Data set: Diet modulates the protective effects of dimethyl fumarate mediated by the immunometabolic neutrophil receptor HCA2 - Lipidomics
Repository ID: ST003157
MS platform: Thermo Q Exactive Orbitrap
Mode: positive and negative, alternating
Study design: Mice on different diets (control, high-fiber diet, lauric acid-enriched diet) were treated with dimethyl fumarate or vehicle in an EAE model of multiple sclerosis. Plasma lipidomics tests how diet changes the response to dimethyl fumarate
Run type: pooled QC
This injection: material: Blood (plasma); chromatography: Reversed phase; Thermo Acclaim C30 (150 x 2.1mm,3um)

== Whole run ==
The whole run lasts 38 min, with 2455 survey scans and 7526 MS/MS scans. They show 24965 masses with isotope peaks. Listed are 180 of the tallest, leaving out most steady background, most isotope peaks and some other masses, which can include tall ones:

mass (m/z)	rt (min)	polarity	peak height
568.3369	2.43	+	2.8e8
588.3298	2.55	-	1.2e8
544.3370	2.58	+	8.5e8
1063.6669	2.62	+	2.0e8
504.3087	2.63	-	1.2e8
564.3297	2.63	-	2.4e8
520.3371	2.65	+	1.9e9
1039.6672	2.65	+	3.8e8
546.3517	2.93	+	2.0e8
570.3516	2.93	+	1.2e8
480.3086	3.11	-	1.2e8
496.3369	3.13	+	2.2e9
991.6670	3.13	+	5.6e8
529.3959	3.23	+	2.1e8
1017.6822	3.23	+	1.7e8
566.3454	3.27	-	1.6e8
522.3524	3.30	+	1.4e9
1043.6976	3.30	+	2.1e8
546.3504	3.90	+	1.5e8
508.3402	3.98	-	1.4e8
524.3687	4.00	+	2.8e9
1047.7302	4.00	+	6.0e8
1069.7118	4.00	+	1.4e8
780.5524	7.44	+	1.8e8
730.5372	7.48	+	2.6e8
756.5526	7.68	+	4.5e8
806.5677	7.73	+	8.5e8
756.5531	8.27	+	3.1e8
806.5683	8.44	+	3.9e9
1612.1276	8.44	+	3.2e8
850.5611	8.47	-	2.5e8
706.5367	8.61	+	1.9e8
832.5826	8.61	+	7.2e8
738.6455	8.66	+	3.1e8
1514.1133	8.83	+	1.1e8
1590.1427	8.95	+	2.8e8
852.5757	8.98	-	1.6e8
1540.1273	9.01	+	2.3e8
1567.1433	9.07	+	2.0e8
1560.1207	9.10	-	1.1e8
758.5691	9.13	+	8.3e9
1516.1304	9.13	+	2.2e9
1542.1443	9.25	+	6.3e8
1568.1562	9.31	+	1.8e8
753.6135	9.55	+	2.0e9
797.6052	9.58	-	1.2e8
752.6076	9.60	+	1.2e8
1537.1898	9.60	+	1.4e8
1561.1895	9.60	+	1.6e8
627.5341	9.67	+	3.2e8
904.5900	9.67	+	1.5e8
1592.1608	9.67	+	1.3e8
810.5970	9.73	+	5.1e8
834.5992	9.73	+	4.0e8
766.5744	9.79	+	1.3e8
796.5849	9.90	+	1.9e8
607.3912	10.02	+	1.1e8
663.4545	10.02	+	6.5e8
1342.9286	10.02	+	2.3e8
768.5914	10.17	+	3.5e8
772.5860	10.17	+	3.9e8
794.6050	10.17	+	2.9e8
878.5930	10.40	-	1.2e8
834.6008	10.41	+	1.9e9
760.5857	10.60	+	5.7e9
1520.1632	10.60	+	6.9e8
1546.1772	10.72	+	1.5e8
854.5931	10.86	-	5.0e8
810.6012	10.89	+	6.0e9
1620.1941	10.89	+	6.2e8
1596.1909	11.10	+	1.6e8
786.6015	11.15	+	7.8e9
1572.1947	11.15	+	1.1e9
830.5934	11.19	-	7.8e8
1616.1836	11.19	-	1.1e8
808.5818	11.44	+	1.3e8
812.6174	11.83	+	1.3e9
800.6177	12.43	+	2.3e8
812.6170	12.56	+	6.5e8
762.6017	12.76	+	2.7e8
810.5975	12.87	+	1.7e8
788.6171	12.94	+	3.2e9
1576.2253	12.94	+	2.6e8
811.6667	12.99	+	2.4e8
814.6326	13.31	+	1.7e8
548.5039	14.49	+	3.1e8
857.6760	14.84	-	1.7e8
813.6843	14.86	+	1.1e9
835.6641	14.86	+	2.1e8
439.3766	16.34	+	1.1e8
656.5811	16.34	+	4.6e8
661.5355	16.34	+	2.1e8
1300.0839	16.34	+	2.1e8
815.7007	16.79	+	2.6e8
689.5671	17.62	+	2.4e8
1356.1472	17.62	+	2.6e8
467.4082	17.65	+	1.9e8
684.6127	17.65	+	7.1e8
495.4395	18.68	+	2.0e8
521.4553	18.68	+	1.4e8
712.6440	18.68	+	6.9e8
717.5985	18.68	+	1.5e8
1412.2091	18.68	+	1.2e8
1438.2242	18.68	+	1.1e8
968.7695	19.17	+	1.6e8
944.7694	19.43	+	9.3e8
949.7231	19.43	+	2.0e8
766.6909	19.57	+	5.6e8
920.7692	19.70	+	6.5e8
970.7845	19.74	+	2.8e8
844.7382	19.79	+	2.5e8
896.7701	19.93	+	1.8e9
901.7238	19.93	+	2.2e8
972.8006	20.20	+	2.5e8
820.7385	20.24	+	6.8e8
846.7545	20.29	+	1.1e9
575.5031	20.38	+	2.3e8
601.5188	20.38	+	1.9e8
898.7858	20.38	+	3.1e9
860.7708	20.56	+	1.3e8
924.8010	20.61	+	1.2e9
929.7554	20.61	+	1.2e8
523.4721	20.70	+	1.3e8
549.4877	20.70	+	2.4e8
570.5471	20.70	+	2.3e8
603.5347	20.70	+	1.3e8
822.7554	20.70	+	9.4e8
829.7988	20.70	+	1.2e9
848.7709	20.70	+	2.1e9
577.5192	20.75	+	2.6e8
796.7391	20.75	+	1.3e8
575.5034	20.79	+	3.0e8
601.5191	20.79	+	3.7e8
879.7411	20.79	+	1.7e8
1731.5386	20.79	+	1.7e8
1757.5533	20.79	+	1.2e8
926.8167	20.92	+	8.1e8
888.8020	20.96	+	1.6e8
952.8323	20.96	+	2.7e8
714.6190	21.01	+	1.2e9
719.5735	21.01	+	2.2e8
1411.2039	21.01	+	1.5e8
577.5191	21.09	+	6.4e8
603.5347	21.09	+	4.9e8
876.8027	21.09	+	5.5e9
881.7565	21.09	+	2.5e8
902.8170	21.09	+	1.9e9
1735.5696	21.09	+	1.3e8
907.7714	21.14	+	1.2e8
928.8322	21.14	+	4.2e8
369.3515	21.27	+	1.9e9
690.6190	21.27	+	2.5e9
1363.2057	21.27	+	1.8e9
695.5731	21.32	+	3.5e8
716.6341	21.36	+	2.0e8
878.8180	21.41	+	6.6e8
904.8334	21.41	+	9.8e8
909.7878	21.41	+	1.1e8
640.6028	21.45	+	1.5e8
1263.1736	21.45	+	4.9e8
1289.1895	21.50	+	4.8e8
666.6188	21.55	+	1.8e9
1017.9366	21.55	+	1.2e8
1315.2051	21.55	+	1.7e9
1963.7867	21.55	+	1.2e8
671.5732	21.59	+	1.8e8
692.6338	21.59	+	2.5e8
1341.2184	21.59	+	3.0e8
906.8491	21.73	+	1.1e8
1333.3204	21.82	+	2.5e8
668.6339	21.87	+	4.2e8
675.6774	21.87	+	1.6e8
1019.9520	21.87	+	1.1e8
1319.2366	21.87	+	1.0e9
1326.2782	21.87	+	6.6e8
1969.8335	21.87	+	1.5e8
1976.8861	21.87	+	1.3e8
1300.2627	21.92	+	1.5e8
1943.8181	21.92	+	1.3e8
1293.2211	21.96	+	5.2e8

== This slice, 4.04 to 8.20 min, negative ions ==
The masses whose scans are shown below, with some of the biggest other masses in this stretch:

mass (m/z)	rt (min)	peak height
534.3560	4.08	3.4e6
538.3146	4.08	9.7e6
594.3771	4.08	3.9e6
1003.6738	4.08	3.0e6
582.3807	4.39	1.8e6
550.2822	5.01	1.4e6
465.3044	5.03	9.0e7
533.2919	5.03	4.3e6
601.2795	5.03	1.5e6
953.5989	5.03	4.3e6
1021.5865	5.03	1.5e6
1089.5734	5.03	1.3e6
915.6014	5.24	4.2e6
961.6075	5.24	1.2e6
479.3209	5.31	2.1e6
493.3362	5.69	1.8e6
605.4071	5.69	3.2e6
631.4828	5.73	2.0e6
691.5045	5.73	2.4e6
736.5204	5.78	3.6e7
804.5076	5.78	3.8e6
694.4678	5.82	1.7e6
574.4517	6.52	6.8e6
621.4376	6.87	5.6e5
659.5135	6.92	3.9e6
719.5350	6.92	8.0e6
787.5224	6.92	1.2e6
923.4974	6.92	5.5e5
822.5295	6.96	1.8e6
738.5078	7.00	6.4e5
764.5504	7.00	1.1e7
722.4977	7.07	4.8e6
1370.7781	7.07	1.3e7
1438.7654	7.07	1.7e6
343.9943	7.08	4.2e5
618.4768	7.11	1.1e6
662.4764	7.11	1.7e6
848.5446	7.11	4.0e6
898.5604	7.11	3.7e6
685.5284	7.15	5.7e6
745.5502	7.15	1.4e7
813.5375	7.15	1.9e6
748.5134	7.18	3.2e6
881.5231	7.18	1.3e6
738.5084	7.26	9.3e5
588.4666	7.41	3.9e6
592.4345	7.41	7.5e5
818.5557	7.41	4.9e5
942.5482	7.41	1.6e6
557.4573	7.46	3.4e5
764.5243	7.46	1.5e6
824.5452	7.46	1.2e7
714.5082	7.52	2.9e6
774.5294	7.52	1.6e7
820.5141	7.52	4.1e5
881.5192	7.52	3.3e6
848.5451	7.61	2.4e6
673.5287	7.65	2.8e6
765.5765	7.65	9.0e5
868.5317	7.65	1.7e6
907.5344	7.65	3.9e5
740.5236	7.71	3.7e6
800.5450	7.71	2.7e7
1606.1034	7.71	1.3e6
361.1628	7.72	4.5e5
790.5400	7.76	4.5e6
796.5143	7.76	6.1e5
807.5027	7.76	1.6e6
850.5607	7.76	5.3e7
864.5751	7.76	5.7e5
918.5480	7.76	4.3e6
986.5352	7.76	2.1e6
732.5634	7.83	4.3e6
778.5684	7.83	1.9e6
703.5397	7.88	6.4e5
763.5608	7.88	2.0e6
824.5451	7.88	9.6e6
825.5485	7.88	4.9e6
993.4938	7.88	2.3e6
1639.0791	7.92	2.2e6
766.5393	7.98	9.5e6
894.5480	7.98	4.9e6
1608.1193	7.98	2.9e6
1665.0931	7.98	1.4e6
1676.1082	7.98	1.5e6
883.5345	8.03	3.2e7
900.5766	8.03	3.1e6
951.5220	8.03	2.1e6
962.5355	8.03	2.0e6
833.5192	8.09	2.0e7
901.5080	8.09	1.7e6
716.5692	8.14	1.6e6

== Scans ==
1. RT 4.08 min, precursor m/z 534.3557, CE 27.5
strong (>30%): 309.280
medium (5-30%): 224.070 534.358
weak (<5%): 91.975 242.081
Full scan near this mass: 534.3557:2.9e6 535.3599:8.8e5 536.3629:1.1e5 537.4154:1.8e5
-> Composition C27H53NO7P-; not identified further. (p = 0.94).
Annotated peaks: 534.358 = C27H53NO7P- (precursor) | 309.280 = C20H37O2- | 224.070 = C7H15NO5P-

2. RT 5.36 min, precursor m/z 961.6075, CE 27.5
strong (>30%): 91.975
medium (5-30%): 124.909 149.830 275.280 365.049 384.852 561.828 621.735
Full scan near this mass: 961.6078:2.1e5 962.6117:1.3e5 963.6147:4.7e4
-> Composition C57H85O12-; not identified further. Another ion of the same compound would help confirm this. (p = 0.95)

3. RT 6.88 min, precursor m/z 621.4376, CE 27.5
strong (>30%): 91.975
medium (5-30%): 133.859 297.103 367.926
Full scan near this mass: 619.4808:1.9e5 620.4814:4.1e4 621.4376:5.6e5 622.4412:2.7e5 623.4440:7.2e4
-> [M+HCOO]- of C35H60O6; a weak lead is Daucosterol, CCC(CCC(C)C1CCC2C3CC=C4CC(OC5OC(CO)C(O)C(O)C5O)CCC4(C)C3CCC12C)C(C)C or something close to it. A better scan would help confirm this. (p = 0.53)

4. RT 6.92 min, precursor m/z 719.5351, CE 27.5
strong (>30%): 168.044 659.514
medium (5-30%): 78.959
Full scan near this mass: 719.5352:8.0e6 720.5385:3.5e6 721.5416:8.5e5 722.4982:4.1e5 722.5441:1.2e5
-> Probably SM 32:1;O2, C37H75N2O6P, as [M+HCOO]-. (p = 0.87).
Annotated peaks: 659.514 = C36H72N2O6P- | 168.044 = C4H11NO4P- | 78.959 = O3P-

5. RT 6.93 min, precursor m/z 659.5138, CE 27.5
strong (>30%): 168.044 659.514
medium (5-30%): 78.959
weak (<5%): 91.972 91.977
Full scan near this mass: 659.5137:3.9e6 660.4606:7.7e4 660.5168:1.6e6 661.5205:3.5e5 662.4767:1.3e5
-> Elutes with scan 4, which has this ion among its fragments, so it may be a piece formed before the scan. Going by this scan only: C36H72N2O6P-; most likely C36H73N2O6P as [M-H]-. No structure assigned. (p = 0.98).
Annotated peaks: 659.514 = C36H72N2O6P- (precursor) | 168.044 = C4H11NO4P- | 78.959 = O3P-

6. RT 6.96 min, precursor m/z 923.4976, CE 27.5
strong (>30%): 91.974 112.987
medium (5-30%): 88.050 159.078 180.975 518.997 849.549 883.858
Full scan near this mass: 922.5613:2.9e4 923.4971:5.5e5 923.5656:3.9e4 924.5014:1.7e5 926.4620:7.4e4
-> Tentatively the lipid PI 36:5 (C45H77O13P, [M-H+HCOONa]-). Another ion of the same compound would help confirm this. (p = 0.52).
Annotated peaks: 112.987 = C2H2NaO4-

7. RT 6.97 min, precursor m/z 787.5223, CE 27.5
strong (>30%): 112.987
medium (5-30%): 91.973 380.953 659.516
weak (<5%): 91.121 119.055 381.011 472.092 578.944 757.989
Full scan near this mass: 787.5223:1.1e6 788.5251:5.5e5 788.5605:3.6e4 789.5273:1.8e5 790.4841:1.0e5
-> Elutes with scan 4, and together they fit one molecule, C37H75N2O6P, as [M+HCOO]- there and [M+HCOO+HCOONa]- here. That would make the ion C39H77N2NaO10P-.
Annotated peaks: 112.987 = C2H2NaO4-

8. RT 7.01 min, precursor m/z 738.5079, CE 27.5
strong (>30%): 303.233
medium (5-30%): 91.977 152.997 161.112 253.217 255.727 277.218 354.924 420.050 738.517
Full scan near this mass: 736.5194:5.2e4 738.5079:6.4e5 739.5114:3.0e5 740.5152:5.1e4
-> Tentatively the lipid PE 36:4 (C41H74NO8P, [M-H]-). (p = 0.51).
Annotated peaks: 738.517 = C41H73NO8P- (precursor) | 303.233 = C20H31O2- | 277.218 = C18H29O2- | 253.217 = C16H29O2- | 152.997 = C3H6O5P-

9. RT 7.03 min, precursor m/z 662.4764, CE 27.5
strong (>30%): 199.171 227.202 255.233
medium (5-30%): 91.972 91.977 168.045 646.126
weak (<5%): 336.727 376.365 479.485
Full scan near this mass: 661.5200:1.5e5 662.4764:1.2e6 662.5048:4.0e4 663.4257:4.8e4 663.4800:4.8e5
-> [M-H]- of C35H70NO8P; a weak lead is CCCCCCCCCCCCCCC(=O)OCC(COP(=O)(O)OCCCN)OC(=O)CCCCCCCCCCCCC or something close to it. (p = 0.52).
Annotated peaks: 479.485 = C32H63O2- | 255.233 = C16H31O2- | 227.202 = C14H27O2- | 199.171 = C12H23O2- | 168.045 = C4H11NO4P-

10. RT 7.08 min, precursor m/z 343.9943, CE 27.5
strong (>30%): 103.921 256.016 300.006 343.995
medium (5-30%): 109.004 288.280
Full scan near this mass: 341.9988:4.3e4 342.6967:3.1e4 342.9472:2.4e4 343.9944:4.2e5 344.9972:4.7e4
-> Ion formula probably C14H6ClF3NO4-. (p = 0.53).
Structure candidates for C14H7ClF3NO4 [M-H]-, most likely first: C=C(C#CC1(C(F)(F)F)OC(=O)Nc2ccc(Cl)cc21)C(=O)O (in silico): 0.14 | not listed: 0.86
Annotated peaks: 343.995 = C14H6ClF3NO4- (precursor) | 300.006 = C13H6ClF3NO2- | 256.016 = C12H6ClF3N-

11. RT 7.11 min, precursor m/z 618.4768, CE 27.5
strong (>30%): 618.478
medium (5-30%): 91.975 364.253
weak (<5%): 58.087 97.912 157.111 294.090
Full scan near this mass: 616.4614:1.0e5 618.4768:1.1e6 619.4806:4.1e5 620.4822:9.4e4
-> Ranked ion formulas (unconfirmed): C34H68NO6S- 0.43. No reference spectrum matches.

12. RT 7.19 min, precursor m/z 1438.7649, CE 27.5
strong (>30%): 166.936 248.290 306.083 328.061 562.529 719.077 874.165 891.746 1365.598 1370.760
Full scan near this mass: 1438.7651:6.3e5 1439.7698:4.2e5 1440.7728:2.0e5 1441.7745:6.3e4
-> Composition C66H117N3NaO29-; not identified further. Another ion of the same compound would help confirm this. Some main peaks are unassigned, so the spectrum may be mixed.

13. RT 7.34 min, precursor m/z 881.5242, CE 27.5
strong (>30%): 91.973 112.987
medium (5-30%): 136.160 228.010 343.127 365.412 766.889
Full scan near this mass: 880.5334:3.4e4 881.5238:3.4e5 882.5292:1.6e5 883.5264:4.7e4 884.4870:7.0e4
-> Ion formula probably C47H78O13P-. A better scan would help confirm this.

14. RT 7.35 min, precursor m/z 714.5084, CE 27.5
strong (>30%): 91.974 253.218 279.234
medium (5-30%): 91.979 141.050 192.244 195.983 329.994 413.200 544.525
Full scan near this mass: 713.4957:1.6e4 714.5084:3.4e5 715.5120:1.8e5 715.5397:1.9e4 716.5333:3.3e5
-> C39H73NO8P-; most likely C39H74NO8P as [M-H]-. No structure assigned. (p = 0.91). Class: Glycerophospholipids.
Annotated peaks: 413.200 = C20H32NO6P-• | 279.234 = C18H31O2- | 253.218 = C16H29O2-

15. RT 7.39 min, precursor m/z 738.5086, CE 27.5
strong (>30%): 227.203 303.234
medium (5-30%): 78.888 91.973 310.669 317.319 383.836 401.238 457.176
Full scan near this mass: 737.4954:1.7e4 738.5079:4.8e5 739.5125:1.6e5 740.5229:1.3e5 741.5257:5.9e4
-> C41H73NO8P-; most likely C41H74NO8P as [M-H]-. No structure assigned. (p = 0.82). Class: Glycerophospholipids. A better scan would help confirm this.
Annotated peaks: 303.234 = C20H31O2- | 227.203 = C14H27O2-

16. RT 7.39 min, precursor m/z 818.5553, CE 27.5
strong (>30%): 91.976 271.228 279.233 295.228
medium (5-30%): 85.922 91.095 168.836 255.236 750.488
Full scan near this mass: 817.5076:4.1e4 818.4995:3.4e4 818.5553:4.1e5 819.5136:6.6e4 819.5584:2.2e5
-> Tentatively the lipid PC 34:2;O (C42H80NO9P, [M+HCOO]-). A better scan would help confirm this. (p = 0.66).
Annotated peaks: 750.488 = C42H71O9P-• | 295.228 = C18H31O3- | 279.233 = C18H31O2- | 271.228 = C16H31O3-

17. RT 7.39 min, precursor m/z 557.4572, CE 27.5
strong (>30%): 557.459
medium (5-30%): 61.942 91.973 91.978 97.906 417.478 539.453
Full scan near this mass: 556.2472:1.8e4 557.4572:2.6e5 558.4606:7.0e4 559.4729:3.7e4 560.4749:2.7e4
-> Ion formula probably C36H61O4-. A better scan would help confirm this.

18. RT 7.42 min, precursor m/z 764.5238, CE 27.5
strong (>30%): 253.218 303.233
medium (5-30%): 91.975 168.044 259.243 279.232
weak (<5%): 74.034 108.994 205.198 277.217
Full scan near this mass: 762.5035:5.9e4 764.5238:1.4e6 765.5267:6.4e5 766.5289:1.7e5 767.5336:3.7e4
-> C43H75NO8P-; most likely C43H76NO8P as [M-H]-. No structure assigned. (p = 0.98). Class: Glycerophospholipids.
Structure candidates for C43H76NO8P [M-H]-, most likely first: CCCCCC=CCC=CCC=CCC=CCCCC(=O)OC(COC(=O)CCCCCCCC=CCCCCCC)COP(=O)(O)OCCN(C)C: 0.29 | CCCCCC=CCC=CCC=CCC=CCCCC(=O)OCC(COP(=O)(O)OCCN(C)C)OC(=O)CCCCCCCC=CCCCCCC: 0.17 | not listed: 0.54
Annotated peaks: 303.233 = C20H31O2- | 277.217 = C18H29O2- | 259.243 = C19H31- | 253.218 = C16H29O2- | 205.198 = C15H25- | 168.044 = C4H11NO4P-

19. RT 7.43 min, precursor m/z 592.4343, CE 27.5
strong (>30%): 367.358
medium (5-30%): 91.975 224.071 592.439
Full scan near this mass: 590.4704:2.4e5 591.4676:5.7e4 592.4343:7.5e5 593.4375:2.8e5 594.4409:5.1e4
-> Ion formula probably C31H63NO7P-. (p = 0.60).
Structure candidates for C31H64NO7P [M-H]-, most likely first: CCCCCCCCCCCCCCCCCCCCCCCC(=O)OCC(O)COP(=O)(O)OCCN(C)C: 0.42 | not listed: 0.58
Annotated peaks: 592.439 = C31H63NO7P- (precursor) | 367.358 = C24H47O2- | 224.071 = C7H15NO5P-

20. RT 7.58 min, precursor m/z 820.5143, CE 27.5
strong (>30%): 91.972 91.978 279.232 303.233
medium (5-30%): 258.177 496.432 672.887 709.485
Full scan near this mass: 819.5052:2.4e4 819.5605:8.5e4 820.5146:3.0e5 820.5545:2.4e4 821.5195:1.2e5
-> Ion formula probably C43H76NNaO10P-. Another ion of the same compound would help confirm this. (p = 0.75)

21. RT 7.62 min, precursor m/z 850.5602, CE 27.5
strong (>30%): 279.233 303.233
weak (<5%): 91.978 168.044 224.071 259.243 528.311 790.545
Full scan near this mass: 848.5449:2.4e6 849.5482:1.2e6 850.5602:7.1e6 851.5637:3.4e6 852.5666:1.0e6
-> Lipid: PC 18:2_20:4 (C46H80NO8P, [M+HCOO]-).
Annotated peaks: 303.233 = C20H31O2- | 279.233 = C18H31O2-

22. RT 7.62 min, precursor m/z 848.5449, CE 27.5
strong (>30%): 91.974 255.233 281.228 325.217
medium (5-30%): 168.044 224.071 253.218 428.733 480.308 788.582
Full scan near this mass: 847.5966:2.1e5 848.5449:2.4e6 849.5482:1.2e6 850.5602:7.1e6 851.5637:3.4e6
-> Probably PC 38:7, C46H78NO8P, as [M+HCOO]-. (p = 0.80).
Annotated peaks: 255.233 = C16H31O2- | 253.218 = C16H29O2- | 168.044 = C4H11NO4P-

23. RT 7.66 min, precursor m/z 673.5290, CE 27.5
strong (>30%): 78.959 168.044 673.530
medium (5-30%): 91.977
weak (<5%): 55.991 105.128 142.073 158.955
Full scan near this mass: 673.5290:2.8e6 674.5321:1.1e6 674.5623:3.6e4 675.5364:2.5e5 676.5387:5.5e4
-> C37H74N2O6P-; most likely C37H75N2O6P as [M-H]-. No structure assigned. (p = 0.83).
Annotated peaks: 673.530 = C37H74N2O6P- (precursor) | 168.044 = C4H11NO4P- | 78.959 = O3P-

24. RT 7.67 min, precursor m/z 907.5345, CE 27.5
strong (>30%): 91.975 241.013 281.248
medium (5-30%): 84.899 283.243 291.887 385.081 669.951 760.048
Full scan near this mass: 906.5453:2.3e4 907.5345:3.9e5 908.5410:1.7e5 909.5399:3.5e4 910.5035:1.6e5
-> Probably PI 40:7, C49H81O13P, as [M-H]-. (p = 0.80).
Annotated peaks: 283.243 = C21H31- | 281.248 = C18H33O2- | 241.013 = C6H10O8P-

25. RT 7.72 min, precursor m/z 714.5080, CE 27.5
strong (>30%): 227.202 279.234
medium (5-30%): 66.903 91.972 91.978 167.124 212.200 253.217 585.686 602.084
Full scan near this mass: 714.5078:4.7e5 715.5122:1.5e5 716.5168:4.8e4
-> Probably PE 34:2, C39H74NO8P, as [M-H]-. A better scan would help confirm this. (p = 0.75).
Annotated peaks: 279.234 = C18H31O2- | 253.217 = C16H29O2- | 227.202 = C14H27O2-

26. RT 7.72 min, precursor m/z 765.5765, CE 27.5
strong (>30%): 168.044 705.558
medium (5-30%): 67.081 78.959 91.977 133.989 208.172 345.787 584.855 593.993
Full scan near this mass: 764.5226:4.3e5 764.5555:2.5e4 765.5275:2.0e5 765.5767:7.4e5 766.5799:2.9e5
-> Probably SM 34:0;O3, C39H81N2O7P, as [M+HCOO]-. (p = 0.85).
Annotated peaks: 705.558 = C38H78N2O7P- | 208.172 = C13H22NO- | 168.044 = C4H11NO4P- | 78.959 = O3P-

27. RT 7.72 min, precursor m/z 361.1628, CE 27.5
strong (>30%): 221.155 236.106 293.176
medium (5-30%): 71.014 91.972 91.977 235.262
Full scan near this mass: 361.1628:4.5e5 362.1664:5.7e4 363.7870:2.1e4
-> C18H26NaO6-; most likely C17H26O4 as [M-H+HCOONa]-. No structure assigned. Another ion of the same compound would help confirm this. (p = 0.87).
Annotated peaks: 236.106 = C13H16O4-• | 221.155 = C14H21O2- | 71.014 = C3H3O2-

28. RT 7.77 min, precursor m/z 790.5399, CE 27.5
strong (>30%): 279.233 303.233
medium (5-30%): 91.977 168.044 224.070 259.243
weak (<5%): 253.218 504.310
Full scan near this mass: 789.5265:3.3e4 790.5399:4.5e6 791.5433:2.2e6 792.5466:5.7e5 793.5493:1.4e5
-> C45H77NO8P-; most likely C45H78NO8P as [M-H]-. No structure assigned. (p = 0.98).
Annotated peaks: 504.310 = C25H47NO7P- | 303.233 = C20H31O2- | 279.233 = C18H31O2- | 259.243 = C19H31- | 224.070 = C7H15NO5P- | 168.044 = C4H11NO4P-

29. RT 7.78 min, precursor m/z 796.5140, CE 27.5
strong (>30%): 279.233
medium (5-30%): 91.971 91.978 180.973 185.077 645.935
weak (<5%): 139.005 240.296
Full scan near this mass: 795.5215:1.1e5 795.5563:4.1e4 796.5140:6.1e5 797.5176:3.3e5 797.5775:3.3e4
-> Ion formula probably C43H75NO10P-. (p = 0.76).
Structure candidates for C42H74NO8P [M+HCOO]-, most likely first: PE-NMe(18:3(6Z,9Z,12Z)/18:2(9Z,12Z)), CCCCCC=CCC=CCC=CCCCCC(=O)OCC(COP(=O)(O)OCCNC)OC(=O)CCCCCCCC=CCC=CCCCCC: 0.06 | not listed: 0.94
Annotated peaks: 279.233 = C18H31O2-

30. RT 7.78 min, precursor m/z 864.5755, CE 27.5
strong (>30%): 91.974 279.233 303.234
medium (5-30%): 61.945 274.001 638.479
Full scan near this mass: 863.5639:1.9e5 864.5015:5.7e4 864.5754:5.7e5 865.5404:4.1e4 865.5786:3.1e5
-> Probably PC 38:6, C46H80NO8P, as [M+CH3COO]-. (p = 0.86).
Annotated peaks: 303.234 = C20H31O2- | 279.233 = C18H31O2-

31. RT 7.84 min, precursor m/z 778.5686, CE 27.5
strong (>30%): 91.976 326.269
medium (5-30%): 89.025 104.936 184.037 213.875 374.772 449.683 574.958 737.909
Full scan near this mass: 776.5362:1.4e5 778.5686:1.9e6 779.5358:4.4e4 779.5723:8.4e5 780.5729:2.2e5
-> Ion formula probably C41H80NO12-. (p = 0.55).
Annotated peaks: 326.269 = C19H36NO3- | 184.037 = C8H8O5-• | 89.025 = C3H5O3-

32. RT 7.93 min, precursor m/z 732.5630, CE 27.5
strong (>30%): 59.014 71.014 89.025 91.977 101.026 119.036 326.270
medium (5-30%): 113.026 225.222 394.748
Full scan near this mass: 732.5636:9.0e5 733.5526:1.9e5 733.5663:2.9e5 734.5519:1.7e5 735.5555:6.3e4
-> Probably HexCer 34:0;O4, C40H79NO10, as [M-H]-. (p = 0.90).
Annotated peaks: 326.270 = C19H36NO3- | 225.222 = C15H29O- | 119.036 = C4H7O4- | 101.026 = C4H5O3- | 89.025 = C3H5O3- | 71.014 = C3H3O2- | 59.014 = C2H3O2-

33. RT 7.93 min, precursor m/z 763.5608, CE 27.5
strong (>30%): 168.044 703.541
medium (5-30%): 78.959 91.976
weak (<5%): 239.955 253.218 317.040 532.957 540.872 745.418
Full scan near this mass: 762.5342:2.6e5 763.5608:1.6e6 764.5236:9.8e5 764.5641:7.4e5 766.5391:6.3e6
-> C40H80N2O9P-; most likely C39H79N2O7P as [M+HCOO]-. No structure assigned. (p = 0.87).
Annotated peaks: 703.541 = C38H76N2O7P- | 253.218 = C16H29O2- | 239.955 = C4H3NO9P- | 168.044 = C4H11NO4P- | 78.959 = O3P-

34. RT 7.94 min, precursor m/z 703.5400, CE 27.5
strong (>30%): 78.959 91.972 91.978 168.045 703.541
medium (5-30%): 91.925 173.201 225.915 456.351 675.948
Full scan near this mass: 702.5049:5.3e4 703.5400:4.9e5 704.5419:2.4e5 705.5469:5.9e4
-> Comes out with scan 33, whose fragments include this mass, so it may be a piece broken off in the ion source. Without that clue: Ion formula probably C38H76N2O7P-. Another ion of the same compound would help confirm this. (p = 0.83).
Annotated peaks: 703.541 = C38H76N2O7P- (precursor) | 168.045 = C4H11NO4P- | 78.959 = O3P-

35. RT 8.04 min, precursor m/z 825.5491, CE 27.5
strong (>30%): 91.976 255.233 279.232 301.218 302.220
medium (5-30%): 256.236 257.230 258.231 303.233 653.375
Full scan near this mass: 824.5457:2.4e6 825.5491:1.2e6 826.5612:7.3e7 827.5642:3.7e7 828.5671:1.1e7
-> Tentatively the lipid PC 36:5 (C44H78NO8P, [M+HCOO]-). What was isolated is the M+1 isotope of that ion. (p = 0.66)

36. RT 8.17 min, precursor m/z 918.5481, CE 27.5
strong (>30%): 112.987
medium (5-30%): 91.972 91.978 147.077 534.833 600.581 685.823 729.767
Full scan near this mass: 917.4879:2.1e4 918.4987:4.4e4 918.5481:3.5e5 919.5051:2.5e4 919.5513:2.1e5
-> This mass peaks at the same time as that of scan 21, and together they fit one molecule, C46H80NO8P, as [M+HCOO]- there and [M+HCOO+HCOONa]- here. The ion is then C48H82NNaO12P-.
Annotated peaks: 112.987 = C2H2NaO4-

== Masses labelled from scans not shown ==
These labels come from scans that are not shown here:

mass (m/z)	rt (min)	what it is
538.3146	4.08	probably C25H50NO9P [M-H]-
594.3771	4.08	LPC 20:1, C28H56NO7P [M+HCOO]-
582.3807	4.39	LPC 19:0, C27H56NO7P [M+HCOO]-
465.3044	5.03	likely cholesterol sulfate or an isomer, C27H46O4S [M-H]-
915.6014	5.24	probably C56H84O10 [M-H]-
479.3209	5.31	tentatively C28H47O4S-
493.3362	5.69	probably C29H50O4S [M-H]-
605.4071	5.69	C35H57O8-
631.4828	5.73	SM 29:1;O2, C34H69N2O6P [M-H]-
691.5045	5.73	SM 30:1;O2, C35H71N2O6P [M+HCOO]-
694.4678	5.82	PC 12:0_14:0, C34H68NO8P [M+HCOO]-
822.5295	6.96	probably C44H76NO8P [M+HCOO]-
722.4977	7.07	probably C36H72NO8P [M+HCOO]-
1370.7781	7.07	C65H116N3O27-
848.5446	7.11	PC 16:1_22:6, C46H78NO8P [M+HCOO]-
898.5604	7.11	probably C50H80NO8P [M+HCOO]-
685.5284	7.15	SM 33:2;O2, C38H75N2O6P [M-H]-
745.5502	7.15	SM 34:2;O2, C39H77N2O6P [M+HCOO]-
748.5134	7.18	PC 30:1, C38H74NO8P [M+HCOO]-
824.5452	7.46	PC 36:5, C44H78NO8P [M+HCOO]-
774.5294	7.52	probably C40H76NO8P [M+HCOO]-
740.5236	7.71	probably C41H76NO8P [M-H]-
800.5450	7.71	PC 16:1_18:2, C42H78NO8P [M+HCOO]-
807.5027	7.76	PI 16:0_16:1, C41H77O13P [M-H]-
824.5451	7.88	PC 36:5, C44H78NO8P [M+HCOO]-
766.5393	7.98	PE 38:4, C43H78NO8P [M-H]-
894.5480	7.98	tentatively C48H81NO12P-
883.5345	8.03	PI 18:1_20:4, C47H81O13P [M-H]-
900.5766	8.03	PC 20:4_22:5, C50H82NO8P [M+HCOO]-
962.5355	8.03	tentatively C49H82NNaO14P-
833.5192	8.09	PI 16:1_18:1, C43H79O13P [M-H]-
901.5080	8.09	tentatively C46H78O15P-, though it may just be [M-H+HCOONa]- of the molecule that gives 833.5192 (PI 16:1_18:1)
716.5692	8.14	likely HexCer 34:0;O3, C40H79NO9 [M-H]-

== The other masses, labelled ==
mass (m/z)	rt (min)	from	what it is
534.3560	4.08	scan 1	C27H53NO7P-
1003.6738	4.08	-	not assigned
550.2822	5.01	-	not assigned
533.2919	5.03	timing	probably [M-H+HCOONa]- of the molecule that gives 465.3044 (likely cholesterol sulfate or an isomer)
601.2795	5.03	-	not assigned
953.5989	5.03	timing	probably [2M+Na-2H]- of the molecule that gives 465.3044 (likely cholesterol sulfate or an isomer)
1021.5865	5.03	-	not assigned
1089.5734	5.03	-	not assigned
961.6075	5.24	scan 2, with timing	probably [M+HCOO]- of the molecule that gives 915.6014 (C56H84O10)
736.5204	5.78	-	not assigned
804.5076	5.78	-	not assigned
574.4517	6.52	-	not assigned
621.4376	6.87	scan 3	tentatively Daucosterol or an isomer, C35H60O6 [M+HCOO]-
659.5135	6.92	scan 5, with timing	C36H72N2O6P-, probably an in-source fragment of the molecule that gives 719.5350 (likely SM 32:1;O2)
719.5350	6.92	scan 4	likely SM 32:1;O2, C37H75N2O6P [M+HCOO]-
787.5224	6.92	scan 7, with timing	probably [M+HCOO+HCOONa]- of the molecule that gives 719.5350 (likely SM 32:1;O2)
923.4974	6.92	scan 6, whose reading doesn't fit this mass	not assigned
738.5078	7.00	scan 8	tentatively PE 36:4, C41H74NO8P [M-H]-
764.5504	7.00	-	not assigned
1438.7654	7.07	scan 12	probably C66H117N3NaO29- (the spectrum may be mixed)
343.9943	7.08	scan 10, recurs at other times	tentatively C14H6ClF3NO4- (perhaps background, or a peak's tail)
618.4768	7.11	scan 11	not assigned
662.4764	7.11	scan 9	tentatively CCCCCCCCCCCCCCC(=O)OCC(COP(=O)(O)OCCCN)OC(=O)CCCCCCCCCCCCC or an isomer, C35H70NO8P [M-H]-
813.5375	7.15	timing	probably [M+HCOO+HCOONa]- of the molecule that gives 745.5502 (SM 34:2;O2)
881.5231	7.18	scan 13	tentatively C47H78O13P-
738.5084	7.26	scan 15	probably C41H74NO8P [M-H]-
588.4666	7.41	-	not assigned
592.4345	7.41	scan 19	tentatively C31H63NO7P-
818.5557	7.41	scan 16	tentatively PC 34:2;O, C42H80NO9P [M+HCOO]-
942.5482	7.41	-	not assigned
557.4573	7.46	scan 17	tentatively C36H61O4-
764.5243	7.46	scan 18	probably C43H76NO8P [M-H]-
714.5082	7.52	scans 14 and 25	likely PE 34:2, C39H74NO8P [M-H]-
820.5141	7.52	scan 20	tentatively C43H76NNaO10P-
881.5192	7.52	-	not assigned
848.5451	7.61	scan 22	likely PC 38:7, C46H78NO8P [M+HCOO]-
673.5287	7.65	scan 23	probably C37H75N2O6P [M-H]-
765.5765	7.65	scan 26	likely SM 34:0;O3, C39H81N2O7P [M+HCOO]-
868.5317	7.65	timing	probably [M+HCOO+HCOONa]- of the molecule that gives 800.5450 (PC 16:1_18:2)
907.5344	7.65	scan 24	likely PI 40:7, C49H81O13P [M-H]-
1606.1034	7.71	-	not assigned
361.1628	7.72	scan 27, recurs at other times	probably C17H26O4 [M-H+HCOONa]- (perhaps background, or a peak's tail)
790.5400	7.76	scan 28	probably C45H78NO8P [M-H]-
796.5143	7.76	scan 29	tentatively C43H75NO10P-
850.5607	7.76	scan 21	PC 18:2_20:4, C46H80NO8P [M+HCOO]-
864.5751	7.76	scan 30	likely PC 38:6, C46H80NO8P [M+CH3COO]-
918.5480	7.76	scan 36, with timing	probably [M+HCOO+HCOONa]- of the molecule that gives 850.5607 (PC 18:2_20:4)
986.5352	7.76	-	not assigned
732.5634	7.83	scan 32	likely HexCer 34:0;O4, C40H79NO10 [M-H]-
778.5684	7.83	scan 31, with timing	probably [M+HCOO]- of the molecule that gives 732.5634 (likely HexCer 34:0;O4)
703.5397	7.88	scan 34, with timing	C38H76N2O7P-, probably an in-source fragment of the molecule that gives 763.5608 (C39H79N2O7P)
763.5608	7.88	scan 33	probably C39H79N2O7P [M+HCOO]-
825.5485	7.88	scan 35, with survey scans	probably an isotope peak of 824.5451
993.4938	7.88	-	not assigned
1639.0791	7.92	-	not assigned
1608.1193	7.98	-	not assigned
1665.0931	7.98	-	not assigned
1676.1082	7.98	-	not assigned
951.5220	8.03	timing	probably [M-H+HCOONa]- of the molecule that gives 883.5345 (PI 18:1_20:4)

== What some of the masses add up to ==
- At 5.03 min, 3 masses probably come from one molecule, likely cholesterol sulfate or an isomer (C27H46O4S): 465.3044 [M-H]-, 533.2919 [M-H+HCOONa]- and 953.5989 [2M+Na-2H]-.
- At 5.24 min, 2 masses probably come from one molecule, C56H84O10: 915.6014 [M-H]- and 961.6075 [M+HCOO]-.
- At 6.92 min, 3 masses probably come from one molecule, likely SM 32:1;O2 (C37H75N2O6P): 719.5350 [M+HCOO]-, 787.5224 [M+HCOO+HCOONa]- and 659.5135 fragment.
- At 7.15 min, 2 masses probably come from one molecule, SM 34:2;O2 (C39H77N2O6P): 745.5502 [M+HCOO]- and 813.5375 [M+HCOO+HCOONa]-.
- At 7.71 min, 2 masses probably come from one molecule, PC 16:1_18:2 (C42H78NO8P): 800.5450 [M+HCOO]- and 868.5317 [M+HCOO+HCOONa]-.
- At 7.76 min, 2 masses probably come from one molecule, PC 18:2_20:4 (C46H80NO8P): 850.5607 [M+HCOO]- and 918.5480 [M+HCOO+HCOONa]-.
- At 7.83 min, 2 masses probably come from one molecule, likely HexCer 34:0;O4 (C40H79NO10): 732.5634 [M-H]- and 778.5684 [M+HCOO]-.
- At 7.88 min, 2 masses probably come from one molecule, C39H79N2O7P: 763.5608 [M+HCOO]- and 703.5397 fragment.
- At 8.03 min, 2 masses probably come from one molecule, PI 18:1_20:4 (C47H81O13P): 883.5345 [M-H]- and 951.5220 [M-H+HCOONa]-.